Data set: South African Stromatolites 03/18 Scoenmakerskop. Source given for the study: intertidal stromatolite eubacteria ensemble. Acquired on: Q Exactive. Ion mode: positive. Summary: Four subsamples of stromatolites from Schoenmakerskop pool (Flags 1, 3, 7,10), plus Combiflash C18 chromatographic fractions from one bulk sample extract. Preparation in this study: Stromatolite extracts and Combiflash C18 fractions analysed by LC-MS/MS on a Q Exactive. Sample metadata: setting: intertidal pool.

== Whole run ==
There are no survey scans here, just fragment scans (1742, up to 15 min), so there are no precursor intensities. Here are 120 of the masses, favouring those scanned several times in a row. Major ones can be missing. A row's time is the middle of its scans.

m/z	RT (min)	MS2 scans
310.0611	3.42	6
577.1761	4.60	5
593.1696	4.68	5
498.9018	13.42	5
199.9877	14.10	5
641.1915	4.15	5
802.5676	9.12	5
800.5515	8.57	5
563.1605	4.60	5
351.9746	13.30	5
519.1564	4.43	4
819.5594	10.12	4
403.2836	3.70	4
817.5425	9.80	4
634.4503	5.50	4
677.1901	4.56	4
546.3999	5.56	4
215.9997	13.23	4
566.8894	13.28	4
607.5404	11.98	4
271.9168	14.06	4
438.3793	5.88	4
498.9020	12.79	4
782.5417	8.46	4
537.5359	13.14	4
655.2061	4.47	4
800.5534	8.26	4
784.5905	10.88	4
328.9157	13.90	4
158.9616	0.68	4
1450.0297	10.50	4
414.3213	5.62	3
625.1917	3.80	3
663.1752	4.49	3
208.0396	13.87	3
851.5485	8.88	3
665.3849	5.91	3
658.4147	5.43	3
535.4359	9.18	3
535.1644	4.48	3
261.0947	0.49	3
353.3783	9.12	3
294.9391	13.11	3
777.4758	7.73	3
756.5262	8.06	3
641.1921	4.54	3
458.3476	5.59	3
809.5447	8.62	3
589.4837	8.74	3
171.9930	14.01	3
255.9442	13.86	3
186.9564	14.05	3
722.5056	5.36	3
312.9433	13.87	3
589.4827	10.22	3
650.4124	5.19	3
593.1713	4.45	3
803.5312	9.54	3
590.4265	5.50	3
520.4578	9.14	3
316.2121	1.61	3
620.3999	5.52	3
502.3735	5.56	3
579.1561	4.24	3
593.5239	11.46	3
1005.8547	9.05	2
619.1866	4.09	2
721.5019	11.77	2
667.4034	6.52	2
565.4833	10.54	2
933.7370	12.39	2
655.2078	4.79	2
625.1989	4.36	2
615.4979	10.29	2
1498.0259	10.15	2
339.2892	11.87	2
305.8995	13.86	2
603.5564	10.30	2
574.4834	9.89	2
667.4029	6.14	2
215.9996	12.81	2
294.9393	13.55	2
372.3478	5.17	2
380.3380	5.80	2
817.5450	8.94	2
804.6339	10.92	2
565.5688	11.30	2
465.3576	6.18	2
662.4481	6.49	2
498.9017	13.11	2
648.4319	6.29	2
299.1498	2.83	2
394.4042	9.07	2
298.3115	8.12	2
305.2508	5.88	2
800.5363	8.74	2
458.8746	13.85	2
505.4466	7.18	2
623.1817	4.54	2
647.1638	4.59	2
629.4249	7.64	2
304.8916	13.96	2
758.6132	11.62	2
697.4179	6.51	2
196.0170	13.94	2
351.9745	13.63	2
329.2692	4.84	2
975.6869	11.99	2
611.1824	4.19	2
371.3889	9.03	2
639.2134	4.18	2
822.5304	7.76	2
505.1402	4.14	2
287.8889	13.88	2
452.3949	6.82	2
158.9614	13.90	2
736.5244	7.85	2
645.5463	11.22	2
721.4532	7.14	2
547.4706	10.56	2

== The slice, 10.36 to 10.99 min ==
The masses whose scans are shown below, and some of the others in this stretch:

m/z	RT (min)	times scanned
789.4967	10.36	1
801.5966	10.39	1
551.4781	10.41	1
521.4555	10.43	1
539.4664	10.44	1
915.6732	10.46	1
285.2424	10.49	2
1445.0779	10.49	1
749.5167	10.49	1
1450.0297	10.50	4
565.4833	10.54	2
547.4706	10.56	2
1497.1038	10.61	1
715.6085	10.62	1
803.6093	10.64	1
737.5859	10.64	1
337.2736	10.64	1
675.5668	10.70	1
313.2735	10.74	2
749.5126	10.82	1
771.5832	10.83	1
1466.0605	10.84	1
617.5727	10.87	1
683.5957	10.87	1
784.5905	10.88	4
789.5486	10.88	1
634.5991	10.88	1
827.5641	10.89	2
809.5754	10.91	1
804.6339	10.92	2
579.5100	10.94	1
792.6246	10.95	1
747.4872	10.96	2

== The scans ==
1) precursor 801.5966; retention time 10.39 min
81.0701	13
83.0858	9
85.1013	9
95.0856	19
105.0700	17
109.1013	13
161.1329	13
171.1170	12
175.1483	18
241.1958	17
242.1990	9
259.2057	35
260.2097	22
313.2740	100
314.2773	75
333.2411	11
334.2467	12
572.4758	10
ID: By mass alone: 171.1170 C13H15+, 161.1329 C12H17+, 109.1013 C8H13+, 105.0700 C8H9+, 95.0856 C7H11+, 85.1013 C6H13+, 83.0858 C6H11+, 81.0701 C6H9+.

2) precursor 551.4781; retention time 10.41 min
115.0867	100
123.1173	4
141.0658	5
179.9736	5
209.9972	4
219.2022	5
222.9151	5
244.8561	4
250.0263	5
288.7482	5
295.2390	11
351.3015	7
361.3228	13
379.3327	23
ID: Ranked ion formulas (unconfirmed): C33H63N2O4+, score 0.68. The first would be C33H62N2O4 as [M+H]+. Under C33H63N2O4+: assigned product ions: 379.3327 C23H43N2O2+, 361.3228 C23H41N2O+, 351.3015 C21H39N2O2+, 295.2390 C17H31N2O2+, 141.0658 C6H9N2O2+, 123.1173 C9H15+, 115.0867 C5H11N2O+.

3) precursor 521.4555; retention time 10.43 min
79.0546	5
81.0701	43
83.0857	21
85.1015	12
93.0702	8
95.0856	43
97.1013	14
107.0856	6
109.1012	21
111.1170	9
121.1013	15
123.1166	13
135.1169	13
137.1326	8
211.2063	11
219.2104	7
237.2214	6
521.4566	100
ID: Likely formula C33H62O5 ([M+H-H2O]+, ion C33H61O4+). Likely class: Glycerolipids.
Peaks: 79.0546 C6H7+ | 81.0701 C6H9+ | 83.0857 C6H11+ | 85.1015 C6H13+ | 93.0702 C7H9+ | 95.0856 C7H11+ | 97.1013 C7H13+ | 107.0856 C8H11+ | 109.1012 C8H13+ | 111.1170 C8H15+ | 121.1013 C9H13+ | 123.1166 C9H15+ | 135.1169 C10H15+ | 137.1326 C10H17+ | 211.2063 C14H27O+ | 219.2104 C16H27+ | 237.2214 C16H29O+ | 521.4566 C33H61O4+ (precursor)

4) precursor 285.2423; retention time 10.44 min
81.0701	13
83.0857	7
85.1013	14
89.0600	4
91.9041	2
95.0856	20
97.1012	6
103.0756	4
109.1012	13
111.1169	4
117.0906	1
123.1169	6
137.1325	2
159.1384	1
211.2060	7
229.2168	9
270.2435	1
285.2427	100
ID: Ion formula C17H33O3+; adduct and structure open. Possibly formed in the source.
Peaks: 81.0701 C6H9+ | 83.0857 C6H11+ | 85.1013 C6H13+ | 95.0856 C7H11+ | 97.1012 C7H13+ | 103.0756 C5H11O2+ | 109.1012 C8H13+ | 111.1169 C8H15+ | 117.0906 C6H13O2+ | 123.1169 C9H15+ | 137.1325 C10H17+ | 159.1384 C9H19O2+ | 211.2060 C14H27O+ loss of C3H6O2 | 229.2168 C14H29O2+ loss of C3H4O | 285.2427 C17H33O3+ (precursor)

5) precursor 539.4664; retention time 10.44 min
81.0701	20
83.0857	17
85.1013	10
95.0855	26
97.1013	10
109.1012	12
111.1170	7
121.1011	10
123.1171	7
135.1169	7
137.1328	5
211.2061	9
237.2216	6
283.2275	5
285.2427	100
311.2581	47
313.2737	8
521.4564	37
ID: Appears at about the same time as scan 3, and the two masses fit one molecule, C33H62O5, as [M+H-H2O]+ there and [M+H]+ here. So this ion is probably C33H63O5+.
Peaks: 81.0701 C6H9+ | 83.0857 C6H11+ | 85.1013 C6H13+ | 95.0855 C7H11+ | 97.1013 C7H13+ | 109.1012 C8H13+ | 111.1170 C8H15+ | 121.1011 C9H13+ | 123.1171 C9H15+ | 135.1169 C10H15+ | 137.1328 C10H17+ | 211.2061 C14H27O+ | 237.2216 C16H29O+ | 283.2275 C17H31O3+ | 285.2427 C17H33O3+ | 311.2581 C19H35O3+ | 313.2737 C19H37O3+ | 521.4564 C33H61O4+ loss of H2O

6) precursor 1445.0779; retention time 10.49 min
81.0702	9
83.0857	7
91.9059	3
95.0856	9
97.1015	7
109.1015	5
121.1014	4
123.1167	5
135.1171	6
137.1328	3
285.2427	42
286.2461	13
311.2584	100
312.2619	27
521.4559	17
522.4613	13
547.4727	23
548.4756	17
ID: By mass alone: 135.1171 C10H15+, 97.1015 C7H13+, 95.0856 C7H11+, 83.0857 C6H11+, 81.0702 C6H9+.

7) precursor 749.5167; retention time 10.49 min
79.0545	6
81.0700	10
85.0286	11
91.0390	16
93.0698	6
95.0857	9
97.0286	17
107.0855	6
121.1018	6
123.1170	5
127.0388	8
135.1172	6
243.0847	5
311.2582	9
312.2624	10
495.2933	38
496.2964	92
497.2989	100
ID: Best ion formula, uncertain: C38H73N2O12+. This scan alone may not settle the call.

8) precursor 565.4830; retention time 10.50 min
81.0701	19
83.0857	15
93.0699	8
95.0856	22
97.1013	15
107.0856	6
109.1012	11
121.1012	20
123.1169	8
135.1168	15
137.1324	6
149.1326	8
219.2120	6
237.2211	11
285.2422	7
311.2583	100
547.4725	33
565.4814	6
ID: Ion formula C35H65O5+; adduct and structure open. Likely class: Glycerolipids.
Peaks: 81.0701 C6H9+ | 83.0857 C6H11+ | 93.0699 C7H9+ | 95.0856 C7H11+ | 97.1013 C7H13+ | 107.0856 C8H11+ | 109.1012 C8H13+ | 121.1012 C9H13+ | 123.1169 C9H15+ | 135.1168 C10H15+ | 137.1324 C10H17+ | 149.1326 C11H17+ | 237.2211 C16H29O+ | 285.2422 C17H33O3+ | 311.2583 C19H35O3+ | 547.4725 C35H63O4+ loss of H2O | 565.4814 C35H65O5+ (precursor)

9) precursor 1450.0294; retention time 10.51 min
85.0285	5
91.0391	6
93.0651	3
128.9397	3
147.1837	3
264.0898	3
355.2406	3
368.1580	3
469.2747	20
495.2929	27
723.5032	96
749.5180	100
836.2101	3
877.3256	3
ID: By mass alone: 91.0391 C3H7O3+, 85.0285 C4H5O2+.

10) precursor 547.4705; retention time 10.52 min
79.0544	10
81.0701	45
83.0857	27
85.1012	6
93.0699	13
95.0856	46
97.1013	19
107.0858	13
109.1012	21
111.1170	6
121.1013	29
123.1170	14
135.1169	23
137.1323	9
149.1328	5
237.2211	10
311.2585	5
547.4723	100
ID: Best ion formula, uncertain: C35H63O4+.
Peaks: 79.0544 C6H7+ | 81.0701 C6H9+ | 83.0857 C6H11+ | 85.1012 C6H13+ | 93.0699 C7H9+ | 95.0856 C7H11+ | 97.1013 C7H13+ | 107.0858 C8H11+ | 109.1012 C8H13+ | 111.1170 C8H15+ | 121.1013 C9H13+ | 123.1170 C9H15+ | 135.1169 C10H15+ | 137.1323 C10H17+ | 149.1328 C11H17+ | 237.2211 C16H29O+ | 311.2585 C19H35O3+ | 547.4723 C35H63O4+ (precursor)

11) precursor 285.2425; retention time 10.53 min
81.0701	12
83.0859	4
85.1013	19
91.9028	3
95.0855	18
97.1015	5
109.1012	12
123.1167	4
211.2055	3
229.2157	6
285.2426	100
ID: Ion formula C17H33O3+; adduct and structure open.
Peaks: 81.0701 C6H9+ | 83.0859 C6H11+ | 85.1013 C6H13+ | 95.0855 C7H11+ | 97.1015 C7H13+ | 109.1012 C8H13+ | 123.1167 C9H15+ | 211.2055 C14H27O+ loss of C3H6O2 | 229.2157 C14H29O2+ loss of C3H4O | 285.2426 C17H33O3+ (precursor)

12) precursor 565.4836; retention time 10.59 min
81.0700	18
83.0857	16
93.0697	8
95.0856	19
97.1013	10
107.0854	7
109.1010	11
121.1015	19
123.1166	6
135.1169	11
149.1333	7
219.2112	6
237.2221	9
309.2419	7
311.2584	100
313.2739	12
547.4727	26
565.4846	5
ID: Ion formula C35H65O5+; adduct and structure open.
Peaks: 81.0700 C6H9+ | 83.0857 C6H11+ | 93.0697 C7H9+ | 95.0856 C7H11+ | 97.1013 C7H13+ | 107.0854 C8H11+ | 109.1010 C8H13+ | 121.1015 C9H13+ | 123.1166 C9H15+ | 135.1169 C10H15+ | 149.1333 C11H17+ | 219.2112 C16H27+ | 237.2221 C16H29O+ | 309.2419 C19H33O3+ | 311.2584 C19H35O3+ | 313.2739 C19H37O3+ | 547.4727 C35H63O4+ loss of H2O | 565.4846 C35H65O5+ (precursor)

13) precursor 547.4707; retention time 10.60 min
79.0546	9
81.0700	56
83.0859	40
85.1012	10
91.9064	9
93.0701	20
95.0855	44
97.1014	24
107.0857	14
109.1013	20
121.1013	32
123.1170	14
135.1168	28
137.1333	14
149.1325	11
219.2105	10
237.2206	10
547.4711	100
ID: Best ion formula, uncertain: C35H63O4+.
Peaks: 79.0546 C6H7+ | 81.0700 C6H9+ | 83.0859 C6H11+ | 85.1012 C6H13+ | 93.0701 C7H9+ | 95.0855 C7H11+ | 97.1014 C7H13+ | 107.0857 C8H11+ | 109.1013 C8H13+ | 121.1013 C9H13+ | 123.1170 C9H15+ | 135.1168 C10H15+ | 137.1333 C10H17+ | 149.1325 C11H17+ | 219.2105 C16H27+ | 237.2206 C16H29O+ | 547.4711 C35H63O4+ (precursor)

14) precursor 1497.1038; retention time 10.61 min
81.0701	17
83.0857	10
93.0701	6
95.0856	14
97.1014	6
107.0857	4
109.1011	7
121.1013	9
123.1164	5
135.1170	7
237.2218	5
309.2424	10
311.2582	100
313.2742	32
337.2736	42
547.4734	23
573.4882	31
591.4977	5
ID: By mass alone: 135.1170 C10H15+, 121.1013 C9H13+, 109.1011 C8H13+, 97.1014 C7H13+, 95.0856 C7H11+, 93.0701 C7H9+, 83.0857 C6H11+, 81.0701 C6H9+.

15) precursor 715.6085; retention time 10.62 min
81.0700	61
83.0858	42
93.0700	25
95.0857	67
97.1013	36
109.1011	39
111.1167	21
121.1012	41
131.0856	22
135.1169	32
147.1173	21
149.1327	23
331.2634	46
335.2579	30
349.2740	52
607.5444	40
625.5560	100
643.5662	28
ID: Likely formula C42H82O8 ([M+H]+, ion C42H83O8+).
Peaks: 81.0700 C6H9+ | 83.0858 C6H11+ | 93.0700 C7H9+ | 95.0857 C7H11+ | 97.1013 C7H13+ | 109.1011 C8H13+ | 111.1167 C8H15+ | 121.1012 C9H13+ | 131.0856 C10H11+ | 135.1169 C10H15+ | 147.1173 C11H15+ | 149.1327 C11H17+ | 331.2634 C22H35O2+ | 335.2579 C21H35O3+ | 349.2740 C22H37O3+ | 625.5560 C42H73O3+ | 643.5662 C42H75O4+

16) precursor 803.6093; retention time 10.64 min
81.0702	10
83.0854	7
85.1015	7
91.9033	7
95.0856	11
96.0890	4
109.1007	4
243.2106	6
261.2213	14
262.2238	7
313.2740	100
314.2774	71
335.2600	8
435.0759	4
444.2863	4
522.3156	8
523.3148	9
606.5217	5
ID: By mass alone: 95.0856 C7H11+, 85.1015 C6H13+, 83.0854 C6H11+, 81.0702 C6H9+.

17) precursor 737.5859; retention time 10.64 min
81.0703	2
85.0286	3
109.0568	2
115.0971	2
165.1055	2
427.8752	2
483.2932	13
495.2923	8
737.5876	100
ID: By mass alone: 85.0286 C4H5O2+, 81.0703 C6H9+.

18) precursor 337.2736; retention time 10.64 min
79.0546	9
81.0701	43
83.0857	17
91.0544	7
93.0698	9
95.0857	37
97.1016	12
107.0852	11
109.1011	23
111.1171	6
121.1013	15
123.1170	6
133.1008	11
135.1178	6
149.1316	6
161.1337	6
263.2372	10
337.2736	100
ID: Likely formula C21H38O4 ([M+H-H2O]+, ion C21H37O3+).
Peaks: 79.0546 C6H7+ | 81.0701 C6H9+ | 83.0857 C6H11+ | 91.0544 C7H7+ | 93.0698 C7H9+ | 95.0857 C7H11+ | 97.1016 C7H13+ | 107.0852 C8H11+ | 109.1011 C8H13+ | 111.1171 C8H15+ | 121.1013 C9H13+ | 123.1170 C9H15+ | 133.1008 C10H13+ | 135.1178 C10H15+ | 263.2372 C18H31O+ loss of C3H6O2 | 337.2736 C21H37O3+ (precursor)

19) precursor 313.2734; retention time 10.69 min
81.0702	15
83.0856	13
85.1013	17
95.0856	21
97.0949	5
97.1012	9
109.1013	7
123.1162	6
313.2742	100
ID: Ion formula C19H37O3+; adduct and structure open. Likely class: Glycerolipids.
Peaks: 81.0702 C6H9+ | 83.0856 C6H11+ | 85.1013 C6H13+ | 95.0856 C7H11+ | 97.1012 C7H13+ | 109.1013 C8H13+ | 123.1162 C9H15+ | 313.2742 C19H37O3+ (precursor)

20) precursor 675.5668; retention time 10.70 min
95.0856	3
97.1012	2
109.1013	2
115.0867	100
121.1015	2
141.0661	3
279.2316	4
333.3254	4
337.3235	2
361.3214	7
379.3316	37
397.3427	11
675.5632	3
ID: By mass alone: 115.0867 C5H11N2O+. Ranked ion formulas (unconfirmed): C41H75N2O5+, score 0.42.

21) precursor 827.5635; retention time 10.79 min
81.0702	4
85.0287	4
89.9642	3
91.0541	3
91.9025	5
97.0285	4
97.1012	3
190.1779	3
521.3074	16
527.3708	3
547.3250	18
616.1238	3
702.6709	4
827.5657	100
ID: By mass alone: 97.1012 C7H13+, 97.0285 C5H5O2+, 91.0541 C7H7+, 85.0287 C4H5O2+, 81.0702 C6H9+.

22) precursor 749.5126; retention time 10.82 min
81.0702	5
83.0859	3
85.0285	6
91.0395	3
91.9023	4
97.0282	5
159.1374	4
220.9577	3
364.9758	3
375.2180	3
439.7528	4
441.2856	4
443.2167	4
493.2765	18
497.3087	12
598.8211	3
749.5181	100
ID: By mass alone: 97.0282 C5H5O2+, 91.0395 C3H7O3+, 85.0285 C4H5O2+, 83.0859 C6H11+, 81.0702 C6H9+.

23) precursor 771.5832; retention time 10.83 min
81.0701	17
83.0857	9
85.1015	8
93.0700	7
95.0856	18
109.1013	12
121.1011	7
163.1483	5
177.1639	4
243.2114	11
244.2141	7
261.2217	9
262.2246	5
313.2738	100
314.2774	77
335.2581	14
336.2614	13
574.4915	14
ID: By mass alone: 163.1483 C12H19+, 121.1011 C9H13+, 109.1013 C8H13+, 95.0856 C7H11+, 93.0700 C7H9+, 85.1015 C6H13+, 83.0857 C6H11+, 81.0701 C6H9+.

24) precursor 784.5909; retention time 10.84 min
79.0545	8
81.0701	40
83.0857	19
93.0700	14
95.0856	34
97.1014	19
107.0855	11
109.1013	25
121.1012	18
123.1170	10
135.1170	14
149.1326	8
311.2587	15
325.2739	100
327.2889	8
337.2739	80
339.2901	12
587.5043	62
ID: MGDG 17:1_18:2, C44H78O10, [M+NH4]+; monogalactosyldiacylglycerol by its class-specific fragments.
Peaks: 79.0545 C6H7+ | 81.0701 C6H9+ | 83.0857 C6H11+ | 93.0700 C7H9+ | 95.0856 C7H11+ | 97.1014 C7H13+ | 107.0855 C8H11+ | 109.1013 C8H13+ | 121.1012 C9H13+ | 123.1170 C9H15+ | 135.1170 C10H15+ | 149.1326 C11H17+ | 311.2587 C19H35O3+ | 325.2739 C20H37O3+ | 327.2889 C20H39O3+ | 337.2739 C21H37O3+ | 339.2901 C21H39O3+ | 587.5043 C38H67O4+

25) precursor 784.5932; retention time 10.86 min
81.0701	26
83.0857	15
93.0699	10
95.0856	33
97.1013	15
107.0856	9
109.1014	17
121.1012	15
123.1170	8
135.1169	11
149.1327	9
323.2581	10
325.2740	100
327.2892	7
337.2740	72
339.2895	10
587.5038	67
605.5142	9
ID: The fragments point to monogalactosyldiacylglycerol: MGDG 17:1_18:2, C44H78O10, [M+NH4]+.
Peaks: 81.0701 C6H9+ | 83.0857 C6H11+ | 93.0699 C7H9+ | 95.0856 C7H11+ | 97.1013 C7H13+ | 107.0856 C8H11+ | 109.1014 C8H13+ | 121.1012 C9H13+ | 123.1170 C9H15+ | 135.1169 C10H15+ | 149.1327 C11H17+ | 323.2581 C20H35O3+ | 325.2740 C20H37O3+ | 327.2892 C20H39O3+ | 337.2740 C21H37O3+ | 339.2895 C21H39O3+ | 587.5038 C38H67O4+ | 605.5142 C38H69O5+

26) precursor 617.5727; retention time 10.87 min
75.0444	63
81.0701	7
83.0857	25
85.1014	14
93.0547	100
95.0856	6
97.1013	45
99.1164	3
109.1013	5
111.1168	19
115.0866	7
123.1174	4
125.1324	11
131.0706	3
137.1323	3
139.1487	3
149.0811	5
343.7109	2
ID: Ranked ion formulas (unconfirmed): C37H77O6+, score 0.85. The first would be C37H76O6 as [M+H]+. Under C37H77O6+: fragment formulas: 149.0811 C6H13O4+, 125.1324 C9H17+, 123.1174 C9H15+, 111.1168 C8H15+, 109.1013 C8H13+, 97.1013 C7H13+, 95.0856 C7H11+, 93.0547 C3H9O3+, 85.1014 C6H13+, 83.0857 C6H11+, 81.0701 C6H9+, 75.0444 C3H7O2+.

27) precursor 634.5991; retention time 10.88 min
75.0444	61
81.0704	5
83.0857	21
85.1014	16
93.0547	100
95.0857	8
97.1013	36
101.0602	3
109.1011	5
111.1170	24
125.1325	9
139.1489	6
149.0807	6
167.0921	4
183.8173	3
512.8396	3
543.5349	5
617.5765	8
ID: By mass alone: 139.1489 C10H19+, 125.1325 C9H17+, 111.1170 C8H15+, 97.1013 C7H13+, 95.0857 C7H11+, 93.0547 C3H9O3+, 85.1014 C6H13+, 83.0857 C6H11+, 75.0444 C3H7O2+.

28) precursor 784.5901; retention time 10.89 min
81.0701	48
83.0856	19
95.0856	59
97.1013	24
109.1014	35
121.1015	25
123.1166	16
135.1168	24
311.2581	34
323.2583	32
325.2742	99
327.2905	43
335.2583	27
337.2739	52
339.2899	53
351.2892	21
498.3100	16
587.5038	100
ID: By mass alone: 135.1168 C10H15+, 123.1166 C9H15+, 121.1015 C9H13+, 109.1014 C8H13+, 97.1013 C7H13+, 95.0856 C7H11+, 83.0856 C6H11+, 81.0701 C6H9+.

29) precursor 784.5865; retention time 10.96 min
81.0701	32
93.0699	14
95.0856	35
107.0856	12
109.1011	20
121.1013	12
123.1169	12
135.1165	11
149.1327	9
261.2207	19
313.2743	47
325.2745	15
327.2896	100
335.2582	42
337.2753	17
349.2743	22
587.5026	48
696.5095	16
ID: Likely formula C44H79O8P ([M+NH4]+, ion C44H83NO8P+). Likely class: Glycerophospholipids.
Peaks: 81.0701 C6H9+ | 93.0699 C7H9+ | 95.0856 C7H11+ | 107.0856 C8H11+ | 109.1011 C8H13+ | 121.1013 C9H13+ | 123.1169 C9H15+ | 135.1165 C10H15+ | 149.1327 C11H17+ | 261.2207 C18H29O+ | 313.2743 C19H37O3+ | 325.2745 C20H37O3+ | 327.2896 C20H39O3+ | 335.2582 C21H35O3+ | 337.2753 C21H37O3+ | 349.2743 C22H37O3+ | 587.5026 C38H67O4+ | 696.5095 C40H73O7P+•

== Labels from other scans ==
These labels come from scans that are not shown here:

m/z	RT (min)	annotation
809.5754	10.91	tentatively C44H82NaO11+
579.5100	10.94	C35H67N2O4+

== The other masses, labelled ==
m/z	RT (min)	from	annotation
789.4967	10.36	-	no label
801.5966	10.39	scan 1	no label
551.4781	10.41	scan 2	no label
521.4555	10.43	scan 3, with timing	probably [M+H-H2O]+ of the molecule that gives 539.4664 (C33H62O5)
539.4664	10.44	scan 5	probably C33H62O5 [M+H]+
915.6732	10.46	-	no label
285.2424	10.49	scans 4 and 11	C17H33O3+
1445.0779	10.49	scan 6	no label
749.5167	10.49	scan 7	tentatively C38H73N2O12+
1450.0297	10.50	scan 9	no label
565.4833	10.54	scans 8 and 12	C35H65O5+
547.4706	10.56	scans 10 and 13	tentatively C35H63O4+
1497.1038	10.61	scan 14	no label
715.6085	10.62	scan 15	probably C42H82O8 [M+H]+
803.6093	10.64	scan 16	no label
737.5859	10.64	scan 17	no label
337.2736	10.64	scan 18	probably C21H38O4 [M+H-H2O]+
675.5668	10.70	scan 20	no label
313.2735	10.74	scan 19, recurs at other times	C19H37O3+ (perhaps background, or a peak's tail)
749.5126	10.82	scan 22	no label
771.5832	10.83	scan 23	no label
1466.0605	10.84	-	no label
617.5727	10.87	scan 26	no label
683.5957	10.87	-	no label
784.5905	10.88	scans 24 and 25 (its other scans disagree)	MGDG 17:1_18:2, C44H78O10 [M+NH4]+
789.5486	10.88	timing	probably [M+Na]+ of the molecule that gives 784.5905 (MGDG 17:1_18:2)
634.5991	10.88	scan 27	no label
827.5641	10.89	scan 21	no label
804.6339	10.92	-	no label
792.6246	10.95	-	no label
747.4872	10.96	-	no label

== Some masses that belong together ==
- At 10.44 min, 2 masses probably come from one molecule, C33H62O5: 539.4664 [M+H]+ and 521.4555 [M+H-H2O]+.
- At 10.88 min, 2 masses probably come from one molecule, MGDG 17:1_18:2 (C44H78O10): 784.5905 [M+NH4]+ and 789.5486 [M+Na]+.